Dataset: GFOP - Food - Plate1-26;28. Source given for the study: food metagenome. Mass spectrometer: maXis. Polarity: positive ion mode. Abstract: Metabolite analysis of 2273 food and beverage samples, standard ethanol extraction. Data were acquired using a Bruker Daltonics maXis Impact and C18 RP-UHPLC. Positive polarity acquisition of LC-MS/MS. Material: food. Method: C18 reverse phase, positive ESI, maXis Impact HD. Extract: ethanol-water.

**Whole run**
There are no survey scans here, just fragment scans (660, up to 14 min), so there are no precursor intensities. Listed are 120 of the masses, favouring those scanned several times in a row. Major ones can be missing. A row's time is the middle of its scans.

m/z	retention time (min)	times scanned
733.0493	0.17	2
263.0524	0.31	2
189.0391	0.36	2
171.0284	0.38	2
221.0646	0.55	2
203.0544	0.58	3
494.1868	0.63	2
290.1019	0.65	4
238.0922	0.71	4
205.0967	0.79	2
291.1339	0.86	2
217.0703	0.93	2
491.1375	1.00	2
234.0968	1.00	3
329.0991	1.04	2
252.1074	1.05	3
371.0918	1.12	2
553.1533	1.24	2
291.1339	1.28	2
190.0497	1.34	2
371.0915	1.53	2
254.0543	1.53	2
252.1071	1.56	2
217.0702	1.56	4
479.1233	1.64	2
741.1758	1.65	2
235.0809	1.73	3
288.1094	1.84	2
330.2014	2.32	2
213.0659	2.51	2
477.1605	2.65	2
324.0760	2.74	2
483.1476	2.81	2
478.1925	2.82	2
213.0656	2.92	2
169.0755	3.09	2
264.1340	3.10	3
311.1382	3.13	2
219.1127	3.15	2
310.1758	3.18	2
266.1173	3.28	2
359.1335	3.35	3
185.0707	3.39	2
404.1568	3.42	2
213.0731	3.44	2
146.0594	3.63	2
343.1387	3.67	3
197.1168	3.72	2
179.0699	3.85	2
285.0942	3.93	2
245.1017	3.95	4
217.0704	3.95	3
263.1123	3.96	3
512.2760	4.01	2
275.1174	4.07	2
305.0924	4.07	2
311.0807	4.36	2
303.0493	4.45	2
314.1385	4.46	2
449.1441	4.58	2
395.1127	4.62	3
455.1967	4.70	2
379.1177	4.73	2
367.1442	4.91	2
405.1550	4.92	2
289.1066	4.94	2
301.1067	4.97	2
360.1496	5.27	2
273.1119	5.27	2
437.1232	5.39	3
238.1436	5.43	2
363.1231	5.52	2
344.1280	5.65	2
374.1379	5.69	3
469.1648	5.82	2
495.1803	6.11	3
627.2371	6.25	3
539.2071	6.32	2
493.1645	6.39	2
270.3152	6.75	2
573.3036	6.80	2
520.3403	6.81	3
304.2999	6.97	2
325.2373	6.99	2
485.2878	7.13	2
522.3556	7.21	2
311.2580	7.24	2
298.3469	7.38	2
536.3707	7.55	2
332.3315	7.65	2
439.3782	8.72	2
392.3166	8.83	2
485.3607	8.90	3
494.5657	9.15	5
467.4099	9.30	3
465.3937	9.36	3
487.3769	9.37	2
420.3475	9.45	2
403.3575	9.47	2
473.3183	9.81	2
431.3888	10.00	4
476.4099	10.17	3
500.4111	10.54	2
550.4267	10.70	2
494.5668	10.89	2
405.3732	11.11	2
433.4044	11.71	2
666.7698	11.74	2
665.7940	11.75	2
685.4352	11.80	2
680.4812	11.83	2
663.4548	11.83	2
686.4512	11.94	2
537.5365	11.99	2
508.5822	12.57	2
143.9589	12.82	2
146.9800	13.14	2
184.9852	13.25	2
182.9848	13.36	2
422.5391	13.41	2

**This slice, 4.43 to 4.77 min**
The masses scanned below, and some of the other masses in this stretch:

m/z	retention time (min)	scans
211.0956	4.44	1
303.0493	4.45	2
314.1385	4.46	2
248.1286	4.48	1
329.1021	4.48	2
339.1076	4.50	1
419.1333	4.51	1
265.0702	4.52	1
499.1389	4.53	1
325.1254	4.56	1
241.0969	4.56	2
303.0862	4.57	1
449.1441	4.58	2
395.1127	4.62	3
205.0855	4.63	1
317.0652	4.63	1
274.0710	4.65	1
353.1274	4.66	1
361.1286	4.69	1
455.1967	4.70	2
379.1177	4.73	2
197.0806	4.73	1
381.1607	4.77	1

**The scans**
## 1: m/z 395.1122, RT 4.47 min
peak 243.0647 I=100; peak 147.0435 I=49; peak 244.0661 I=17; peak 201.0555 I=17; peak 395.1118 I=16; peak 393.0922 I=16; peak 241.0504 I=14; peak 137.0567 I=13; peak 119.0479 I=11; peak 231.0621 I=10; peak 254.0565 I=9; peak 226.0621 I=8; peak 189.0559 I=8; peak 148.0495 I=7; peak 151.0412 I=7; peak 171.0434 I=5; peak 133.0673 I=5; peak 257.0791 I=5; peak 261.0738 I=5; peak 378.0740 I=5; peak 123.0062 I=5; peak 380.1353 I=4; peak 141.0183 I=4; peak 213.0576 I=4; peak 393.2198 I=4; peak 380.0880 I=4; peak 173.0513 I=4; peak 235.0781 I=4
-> Ion formula probably C22H19O7+.
Annotated peaks: 119.0479: C8H7O+ | 141.0183: C6H5O4+ | 147.0435: C9H7O2+ | 171.0434: C11H7O2+ | 243.0647: C14H11O4+ | 257.0791: C15H13O4+ | 261.0738: C14H13O5+ | 395.1118: C22H19O7+ precursor

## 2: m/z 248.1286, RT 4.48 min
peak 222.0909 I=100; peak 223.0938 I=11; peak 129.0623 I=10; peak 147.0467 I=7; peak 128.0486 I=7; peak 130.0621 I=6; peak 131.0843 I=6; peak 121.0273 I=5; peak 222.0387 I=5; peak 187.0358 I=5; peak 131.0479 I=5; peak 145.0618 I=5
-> Ion formula probably C14H18NO3+. This ion alone may not settle the call. Much of the strong signal is not assigned to this ion.

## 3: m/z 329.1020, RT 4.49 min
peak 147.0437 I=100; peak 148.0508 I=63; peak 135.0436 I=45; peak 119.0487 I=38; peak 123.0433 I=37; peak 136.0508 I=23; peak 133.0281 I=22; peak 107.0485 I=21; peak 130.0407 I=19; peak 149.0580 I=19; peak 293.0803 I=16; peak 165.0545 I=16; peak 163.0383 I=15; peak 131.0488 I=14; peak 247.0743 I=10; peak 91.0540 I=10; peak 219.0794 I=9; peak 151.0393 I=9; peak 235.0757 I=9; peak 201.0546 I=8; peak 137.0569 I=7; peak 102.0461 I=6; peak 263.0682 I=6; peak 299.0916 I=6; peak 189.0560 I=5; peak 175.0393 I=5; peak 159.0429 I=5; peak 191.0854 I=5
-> Ion formula C18H17O6+; adduct and structure open.
Annotated peaks: 91.0540: C7H7+ | 107.0485: C7H7O+ | 119.0487: C8H7O+ | 123.0433: C7H7O2+ | 130.0407: C9H6O+• | 131.0488: C9H7O+ | 133.0281: C8H5O2+ | 135.0436: C8H7O2+ | 136.0508: C8H8O2+• | 147.0437: C9H7O2+ | 148.0508: C9H8O2+• | 151.0393: C8H7O3+ | 159.0429: C10H7O2+ | 163.0383: C9H7O3+ | 165.0545: C9H9O3+ | 175.0393: C10H7O3+ | 191.0854: C15H11+ | 201.0546: C12H9O3+ | 219.0794: C16H11O+ | 247.0743: C17H11O2+ | 263.0682: C17H11O3+ | 293.0803: C18H13O4+ (2 H2O lost) | 299.0916: C17H15O5+ (CH2O lost)

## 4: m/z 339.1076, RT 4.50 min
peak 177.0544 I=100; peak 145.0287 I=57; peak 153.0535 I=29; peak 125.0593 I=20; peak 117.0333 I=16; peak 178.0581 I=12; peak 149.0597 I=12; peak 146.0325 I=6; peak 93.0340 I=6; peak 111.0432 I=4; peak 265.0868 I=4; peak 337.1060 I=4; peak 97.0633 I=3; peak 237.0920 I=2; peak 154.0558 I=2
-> Ion formula C16H19O8+; adduct and structure open. Likely class: Cinnamic acids and derivatives.
Annotated peaks: 93.0340: C6H5O+ | 117.0333: C8H5O+ | 125.0593: C7H9O2+ | 145.0287: C9H5O2+ | 149.0597: C9H9O2+ | 153.0535: C8H9O3+ | 177.0544: C10H9O3+

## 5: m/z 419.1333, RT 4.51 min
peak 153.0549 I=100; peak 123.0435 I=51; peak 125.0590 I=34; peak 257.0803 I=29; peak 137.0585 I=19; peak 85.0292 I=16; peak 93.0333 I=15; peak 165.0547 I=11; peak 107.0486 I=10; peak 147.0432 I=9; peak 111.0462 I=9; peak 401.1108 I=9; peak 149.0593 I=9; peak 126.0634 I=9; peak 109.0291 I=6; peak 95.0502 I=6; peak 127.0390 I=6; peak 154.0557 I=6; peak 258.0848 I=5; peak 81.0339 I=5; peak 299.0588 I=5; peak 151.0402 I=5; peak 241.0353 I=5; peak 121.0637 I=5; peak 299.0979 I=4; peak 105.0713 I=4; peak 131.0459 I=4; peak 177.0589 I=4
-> Ion formula C21H23O9+; adduct and structure open.
Annotated peaks: 81.0339: C5H5O+ | 93.0333: C6H5O+ | 107.0486: C7H7O+ | 109.0291: C6H5O2+ | 121.0637: C8H9O+ | 123.0435: C7H7O2+ | 125.0590: C7H9O2+ | 127.0390: C6H7O3+ | 137.0585: C8H9O2+ | 147.0432: C9H7O2+ | 149.0593: C9H9O2+ | 153.0549: C8H9O3+ | 165.0547: C9H9O3+ | 257.0803: C15H13O4+

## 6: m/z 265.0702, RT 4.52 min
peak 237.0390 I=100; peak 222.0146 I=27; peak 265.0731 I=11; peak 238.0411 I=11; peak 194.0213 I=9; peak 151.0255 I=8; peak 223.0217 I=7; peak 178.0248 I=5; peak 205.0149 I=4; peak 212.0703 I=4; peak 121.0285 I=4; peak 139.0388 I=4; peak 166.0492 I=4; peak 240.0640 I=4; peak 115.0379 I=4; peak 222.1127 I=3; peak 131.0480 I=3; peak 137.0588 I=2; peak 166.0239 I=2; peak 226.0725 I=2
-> Ion formula probably C13H13O6+.
Candidates for C13H12O6 [M+H]+, with the chance of each: ethyl 6-hydroxy-7-methoxy-4-oxochromene-2-carboxylate, CCOC(=O)c1cc(=O)c2cc(O)c(OC)cc2o1, p=0.16 | ethyl 7-hydroxy-6-methoxy-4-oxochromene-2-carboxylate, CCOC(=O)c1cc(=O)c2cc(OC)c(O)cc2o1, p=0.14 | ethyl 7-hydroxy-6-methoxy-2-oxochromene-3-carboxylate, CCOC(=O)c1cc2cc(OC)c(O)cc2oc1=O, p=0.06 | none of these, p=0.64
Annotated peaks: 222.0146: C10H6O6+• | 237.0390: C11H9O6+ (C2H4 lost)

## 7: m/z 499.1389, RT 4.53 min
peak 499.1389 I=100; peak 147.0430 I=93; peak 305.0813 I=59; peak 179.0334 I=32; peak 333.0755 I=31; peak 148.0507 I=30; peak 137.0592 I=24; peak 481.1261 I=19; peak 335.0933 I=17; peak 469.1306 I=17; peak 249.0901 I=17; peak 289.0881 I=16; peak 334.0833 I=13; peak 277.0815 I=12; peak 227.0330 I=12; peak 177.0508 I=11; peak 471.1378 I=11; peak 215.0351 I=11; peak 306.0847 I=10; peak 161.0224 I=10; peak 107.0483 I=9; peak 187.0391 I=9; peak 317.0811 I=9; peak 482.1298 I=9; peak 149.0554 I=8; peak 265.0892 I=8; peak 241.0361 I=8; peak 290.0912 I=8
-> Ion formula probably C29H23O8+.
Annotated peaks: 107.0483: C7H7O+ | 137.0592: C8H9O2+ | 147.0430: C9H7O2+ | 148.0507: C9H8O2+• | 161.0224: C9H5O3+ | 179.0334: C9H7O4+ | 187.0391: C11H7O3+ | 227.0330: C13H7O4+ | 249.0901: C17H13O2+ | 305.0813: C19H13O4+ | 317.0811: C20H13O4+ | 333.0755: C20H13O5+ | 334.0833: C20H14O5+• | 481.1261: C29H21O7+ (H2O lost) | 499.1389: C29H23O8+ precursor

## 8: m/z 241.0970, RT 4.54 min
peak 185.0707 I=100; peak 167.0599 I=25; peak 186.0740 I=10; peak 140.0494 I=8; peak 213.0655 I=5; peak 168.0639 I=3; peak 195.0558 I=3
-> [M+H]+ of C14H12N2O2; best candidate, uncertain: CCOC(=O)c1cc2c(cn1)[nH]c1ccccc12.
Candidates for C14H12N2O2 [M+H]+, with the chance of each: CCOC(=O)c1cc2c(cn1)[nH]c1ccccc12, p=0.69 | 1-Ethoxycarbonyl-beta-carboline, CCOC(=O)c1nccc2c1[nH]c1ccccc12, p=0.14 | none of these, p=0.17
Annotated peaks: 140.0494: C10H6N+ | 167.0599: C11H7N2+ (C3H6O2 lost) | 185.0707: C11H9N2O+ (C3H4O lost) | 213.0655: C12H9N2O2+ (C2H4 lost)

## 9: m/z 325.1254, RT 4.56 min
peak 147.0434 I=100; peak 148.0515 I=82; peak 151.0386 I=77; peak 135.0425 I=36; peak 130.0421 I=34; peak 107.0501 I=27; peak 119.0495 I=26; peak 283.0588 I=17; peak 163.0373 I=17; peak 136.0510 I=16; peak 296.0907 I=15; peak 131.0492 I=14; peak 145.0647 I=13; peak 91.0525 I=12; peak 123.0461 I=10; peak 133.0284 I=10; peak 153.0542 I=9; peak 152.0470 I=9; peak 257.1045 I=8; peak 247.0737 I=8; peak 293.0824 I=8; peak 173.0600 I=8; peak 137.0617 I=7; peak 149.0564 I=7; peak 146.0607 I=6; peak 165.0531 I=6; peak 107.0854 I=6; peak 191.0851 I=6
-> Fragments with one fitting formula: 153.0542 C8H9O3+, 107.0854 C8H11+. No confident formula. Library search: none.

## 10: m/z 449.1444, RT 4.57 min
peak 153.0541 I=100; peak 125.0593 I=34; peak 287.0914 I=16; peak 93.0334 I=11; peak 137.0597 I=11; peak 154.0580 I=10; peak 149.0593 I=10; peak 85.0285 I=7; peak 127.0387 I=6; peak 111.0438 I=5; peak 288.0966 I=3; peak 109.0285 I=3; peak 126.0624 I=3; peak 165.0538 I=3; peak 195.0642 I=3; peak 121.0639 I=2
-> Ion C22H25O10+, likely [M+H]+ of C22H24O10; structure open.
Annotated peaks: 85.0285: C4H5O2+ | 93.0334: C6H5O+ | 111.0438: C6H7O2+ | 125.0593: C7H9O2+ | 127.0387: C6H7O3+ | 137.0597: C8H9O2+ | 149.0593: C9H9O2+ | 153.0541: C8H9O3+ | 287.0914: C16H15O5+

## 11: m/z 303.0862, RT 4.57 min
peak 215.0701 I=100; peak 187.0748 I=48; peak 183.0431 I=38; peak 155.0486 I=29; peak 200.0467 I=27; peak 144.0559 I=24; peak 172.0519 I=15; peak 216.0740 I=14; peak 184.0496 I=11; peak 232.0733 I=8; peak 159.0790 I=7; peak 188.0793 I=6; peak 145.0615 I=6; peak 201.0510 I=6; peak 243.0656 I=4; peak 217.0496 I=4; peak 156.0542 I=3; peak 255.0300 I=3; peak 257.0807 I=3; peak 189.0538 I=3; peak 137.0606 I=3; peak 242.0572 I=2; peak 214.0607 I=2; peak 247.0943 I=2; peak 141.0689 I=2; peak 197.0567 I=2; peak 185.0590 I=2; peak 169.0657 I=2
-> [M+H]+ of C16H14O6; best candidate, uncertain: COc1cc(C=O)cc(-c2cc(C=O)cc(OC)c2O)c1O.
Candidates for C16H14O6 [M+H]+, with the chance of each: COc1cc(C=O)cc(-c2cc(C=O)cc(OC)c2O)c1O, p=0.67 | none of these, p=0.33
Annotated peaks: 144.0559: C10H8O+• | 155.0486: C11H7O+ | 159.0790: C11H11O+ | 172.0519: C11H8O2+• | 183.0431: C12H7O2+ | 187.0748: C12H11O2+ | 200.0467: C12H8O3+• | 215.0701: C13H11O3+ (C3H4O3 lost) | 243.0656: C14H11O4+ (C2H4O2 lost)

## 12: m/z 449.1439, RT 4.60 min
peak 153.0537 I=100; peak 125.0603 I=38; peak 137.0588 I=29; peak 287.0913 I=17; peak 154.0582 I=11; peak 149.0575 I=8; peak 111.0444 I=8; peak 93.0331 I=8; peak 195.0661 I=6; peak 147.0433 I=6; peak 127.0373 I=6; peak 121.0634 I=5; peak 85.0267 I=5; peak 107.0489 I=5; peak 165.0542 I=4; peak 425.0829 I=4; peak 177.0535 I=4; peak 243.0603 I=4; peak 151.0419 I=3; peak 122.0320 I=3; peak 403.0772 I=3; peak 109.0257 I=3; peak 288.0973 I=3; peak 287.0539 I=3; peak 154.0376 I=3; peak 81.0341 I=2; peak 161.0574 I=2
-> Ion C22H25O10+, likely [M+H]+ of C22H24O10; structure open.
Annotated peaks: 93.0331: C6H5O+ | 107.0489: C7H7O+ | 111.0444: C6H7O2+ | 137.0588: C8H9O2+ | 147.0433: C9H7O2+ | 153.0537: C8H9O3+ | 165.0542: C9H9O3+ | 287.0913: C16H15O5+

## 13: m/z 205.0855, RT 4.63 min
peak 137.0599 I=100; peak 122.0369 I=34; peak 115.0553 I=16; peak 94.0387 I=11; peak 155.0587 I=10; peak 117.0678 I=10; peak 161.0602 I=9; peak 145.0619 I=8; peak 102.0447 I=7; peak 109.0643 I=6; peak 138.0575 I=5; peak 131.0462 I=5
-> Ion formula probably C12H13O3+.
Annotated peaks: 109.0643: C7H9O+ (C5H4O2 lost) | 137.0599: C8H9O2+ (C4H4O lost)

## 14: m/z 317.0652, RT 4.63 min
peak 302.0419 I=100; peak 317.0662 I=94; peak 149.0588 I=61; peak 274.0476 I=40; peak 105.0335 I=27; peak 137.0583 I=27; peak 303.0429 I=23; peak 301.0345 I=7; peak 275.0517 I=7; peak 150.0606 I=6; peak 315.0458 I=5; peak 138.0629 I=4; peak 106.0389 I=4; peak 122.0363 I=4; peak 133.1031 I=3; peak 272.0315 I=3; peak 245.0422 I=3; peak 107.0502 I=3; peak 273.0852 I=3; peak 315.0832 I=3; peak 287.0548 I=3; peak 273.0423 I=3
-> Ion formula C16H13O7+; adduct and structure open. Likely class: Flavonoids.
Annotated peaks: 105.0335: C7H5O+ | 137.0583: C8H9O2+ | 149.0588: C9H9O2+ | 274.0476: C14H10O6+• | 301.0345: C15H9O7+ (CH4 lost) | 302.0419: C15H10O7+• | 317.0662: C16H13O7+ precursor

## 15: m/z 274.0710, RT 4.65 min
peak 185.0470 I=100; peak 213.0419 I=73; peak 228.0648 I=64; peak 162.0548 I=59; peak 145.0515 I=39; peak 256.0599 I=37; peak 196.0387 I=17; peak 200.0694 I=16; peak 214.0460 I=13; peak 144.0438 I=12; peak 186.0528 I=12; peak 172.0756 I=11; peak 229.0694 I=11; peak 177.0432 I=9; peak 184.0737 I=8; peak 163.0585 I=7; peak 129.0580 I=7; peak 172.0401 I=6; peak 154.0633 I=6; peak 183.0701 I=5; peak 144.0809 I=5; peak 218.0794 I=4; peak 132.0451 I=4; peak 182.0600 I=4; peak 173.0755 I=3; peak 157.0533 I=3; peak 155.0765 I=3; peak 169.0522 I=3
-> Ion C14H12NO5+, likely [M+H]+ of C14H11NO5; structure open.
Annotated peaks: 144.0438: C9H6NO+ | 144.0809: C10H10N+ | 145.0515: C9H7NO+• | 162.0548: C9H8NO2+ | 172.0756: C11H10NO+ | 182.0600: C12H8NO+ (C2H4O4 lost) | 185.0470: C11H7NO2+• | 200.0694: C12H10NO2+ (C2H2O3 lost) | 213.0419: C12H7NO3+• | 228.0648: C13H10NO3+ (CH2O2 lost) | 256.0599: C14H10NO4+ (H2O lost)

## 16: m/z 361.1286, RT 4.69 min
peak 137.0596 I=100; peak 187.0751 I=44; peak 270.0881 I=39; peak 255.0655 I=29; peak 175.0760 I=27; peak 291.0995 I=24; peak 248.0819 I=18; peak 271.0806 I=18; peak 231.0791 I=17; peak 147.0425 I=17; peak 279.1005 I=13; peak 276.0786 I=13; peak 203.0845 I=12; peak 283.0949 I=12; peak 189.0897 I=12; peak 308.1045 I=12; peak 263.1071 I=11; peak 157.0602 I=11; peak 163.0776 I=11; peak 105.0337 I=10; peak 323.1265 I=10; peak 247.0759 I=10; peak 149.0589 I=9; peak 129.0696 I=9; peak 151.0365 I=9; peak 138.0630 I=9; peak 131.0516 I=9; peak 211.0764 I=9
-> Ion C19H21O7+, likely [M+H]+ of C19H20O7; structure open.
Annotated peaks: 105.0337: C7H5O+ | 129.0696: C10H9+ | 137.0596: C8H9O2+ | 149.0589: C9H9O2+ | 187.0751: C12H11O2+ | 189.0897: C12H13O2+ | 203.0845: C16H11+ | 231.0791: C17H11O+ | 248.0819: C17H12O2+• | 255.0655: C15H11O4+ | 263.1071: C18H15O2+ | 270.0881: C16H14O4+• | 271.0806: C12H15O7+ (C7H6 lost) | 279.1005: C18H15O3+ | 283.0949: C17H15O4+ (C2H6O3 lost) | 308.1045: C19H16O4+•

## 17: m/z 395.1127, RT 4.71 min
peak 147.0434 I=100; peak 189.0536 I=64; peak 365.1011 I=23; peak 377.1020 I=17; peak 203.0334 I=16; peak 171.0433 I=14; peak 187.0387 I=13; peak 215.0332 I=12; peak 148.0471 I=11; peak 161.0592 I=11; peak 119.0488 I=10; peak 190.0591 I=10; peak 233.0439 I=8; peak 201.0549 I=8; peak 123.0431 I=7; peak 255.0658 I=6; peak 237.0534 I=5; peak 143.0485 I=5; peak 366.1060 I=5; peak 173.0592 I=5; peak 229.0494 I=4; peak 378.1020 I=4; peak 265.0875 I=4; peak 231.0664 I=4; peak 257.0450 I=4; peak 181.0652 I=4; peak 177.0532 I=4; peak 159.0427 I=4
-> Ion formula C22H19O7+; adduct and structure open.
Annotated peaks: 119.0488: C8H7O+ | 123.0431: C7H7O2+ | 143.0485: C10H7O+ | 147.0434: C9H7O2+ | 161.0592: C10H9O2+ | 171.0433: C11H7O2+ | 173.0592: C11H9O2+ | 187.0387: C11H7O3+ | 189.0536: C11H9O3+ | 201.0549: C12H9O3+ | 203.0334: C11H7O4+ | 215.0332: C12H7O4+ | 229.0494: C13H9O4+ | 233.0439: C12H9O5+ | 237.0534: C15H9O3+ | 365.1011: C21H17O6+ (CH2O lost) | 377.1020: C22H17O6+ (H2O lost)

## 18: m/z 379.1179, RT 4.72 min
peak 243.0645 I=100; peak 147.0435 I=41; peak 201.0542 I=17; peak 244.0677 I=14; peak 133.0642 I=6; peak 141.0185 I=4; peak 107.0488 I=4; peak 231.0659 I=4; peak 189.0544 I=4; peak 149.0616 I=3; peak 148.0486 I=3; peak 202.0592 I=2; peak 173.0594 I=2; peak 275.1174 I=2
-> Ion formula probably C22H19O6+.
Annotated peaks: 133.0642: C9H9O+ | 141.0185: C6H5O4+ | 147.0435: C9H7O2+ | 201.0542: C12H9O3+ | 243.0645: C14H11O4+

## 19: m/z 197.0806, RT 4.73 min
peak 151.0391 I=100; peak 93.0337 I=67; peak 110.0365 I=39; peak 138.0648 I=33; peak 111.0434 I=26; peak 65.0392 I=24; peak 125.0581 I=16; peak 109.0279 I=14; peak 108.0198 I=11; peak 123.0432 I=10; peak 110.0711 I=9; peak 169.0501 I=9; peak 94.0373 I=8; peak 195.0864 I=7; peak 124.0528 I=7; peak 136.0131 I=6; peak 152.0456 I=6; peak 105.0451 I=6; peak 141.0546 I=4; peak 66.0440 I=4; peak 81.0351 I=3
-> Ion C10H13O4+, likely [M+H]+ of C10H12O4; structure open.
Annotated peaks: 65.0392: C5H5+ | 93.0337: C6H5O+ | 108.0198: C6H4O2+• | 109.0279: C6H5O2+ (C4H8O2 lost) | 110.0365: C6H6O2+• | 111.0434: C6H7O2+ (C4H6O2 lost) | 123.0432: C7H7O2+ (C3H6O2 lost) | 141.0546: C7H9O3+ (C3H4O lost) | 151.0391: C8H7O3+ (C2H6O lost)

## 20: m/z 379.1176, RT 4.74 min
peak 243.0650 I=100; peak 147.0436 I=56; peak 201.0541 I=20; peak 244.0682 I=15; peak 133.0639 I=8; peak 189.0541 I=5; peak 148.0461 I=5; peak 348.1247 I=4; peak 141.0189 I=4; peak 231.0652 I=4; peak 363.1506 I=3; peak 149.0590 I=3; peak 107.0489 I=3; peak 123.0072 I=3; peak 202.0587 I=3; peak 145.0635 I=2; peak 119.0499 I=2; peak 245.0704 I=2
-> Ion formula probably C22H19O6+.
Annotated peaks: 133.0639: C9H9O+ | 147.0436: C9H7O2+ | 189.0541: C11H9O3+ | 201.0541: C12H9O3+ | 231.0652: C13H11O4+ | 243.0650: C14H11O4+

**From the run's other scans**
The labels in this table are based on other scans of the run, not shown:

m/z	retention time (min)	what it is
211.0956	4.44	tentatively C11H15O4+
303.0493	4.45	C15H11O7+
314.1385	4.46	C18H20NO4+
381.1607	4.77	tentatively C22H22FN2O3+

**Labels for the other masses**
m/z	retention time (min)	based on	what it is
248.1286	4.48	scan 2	tentatively C14H18NO3+ (the spectrum may be mixed)
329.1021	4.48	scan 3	C18H17O6+
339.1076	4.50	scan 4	C16H19O8+
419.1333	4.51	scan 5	C21H23O9+
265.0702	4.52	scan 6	tentatively C13H13O6+
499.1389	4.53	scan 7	tentatively C29H23O8+
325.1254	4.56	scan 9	unassigned
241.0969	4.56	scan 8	tentatively CCOC(=O)c1cc2c(cn1)[nH]c1ccccc12, C14H12N2O2 [M+H]+
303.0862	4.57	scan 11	tentatively COc1cc(C=O)cc(-c2cc(C=O)cc(OC)c2O)c1O, C16H14O6 [M+H]+
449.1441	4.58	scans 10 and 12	probably C22H24O10 [M+H]+
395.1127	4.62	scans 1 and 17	tentatively C22H19O7+
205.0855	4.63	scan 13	tentatively C12H13O3+
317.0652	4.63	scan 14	C16H13O7+
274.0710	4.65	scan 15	probably C14H11NO5 [M+H]+
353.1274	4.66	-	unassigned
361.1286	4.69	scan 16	probably C19H20O7 [M+H]+
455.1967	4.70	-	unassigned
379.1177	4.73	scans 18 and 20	tentatively C22H19O6+
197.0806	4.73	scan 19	probably C10H12O4 [M+H]+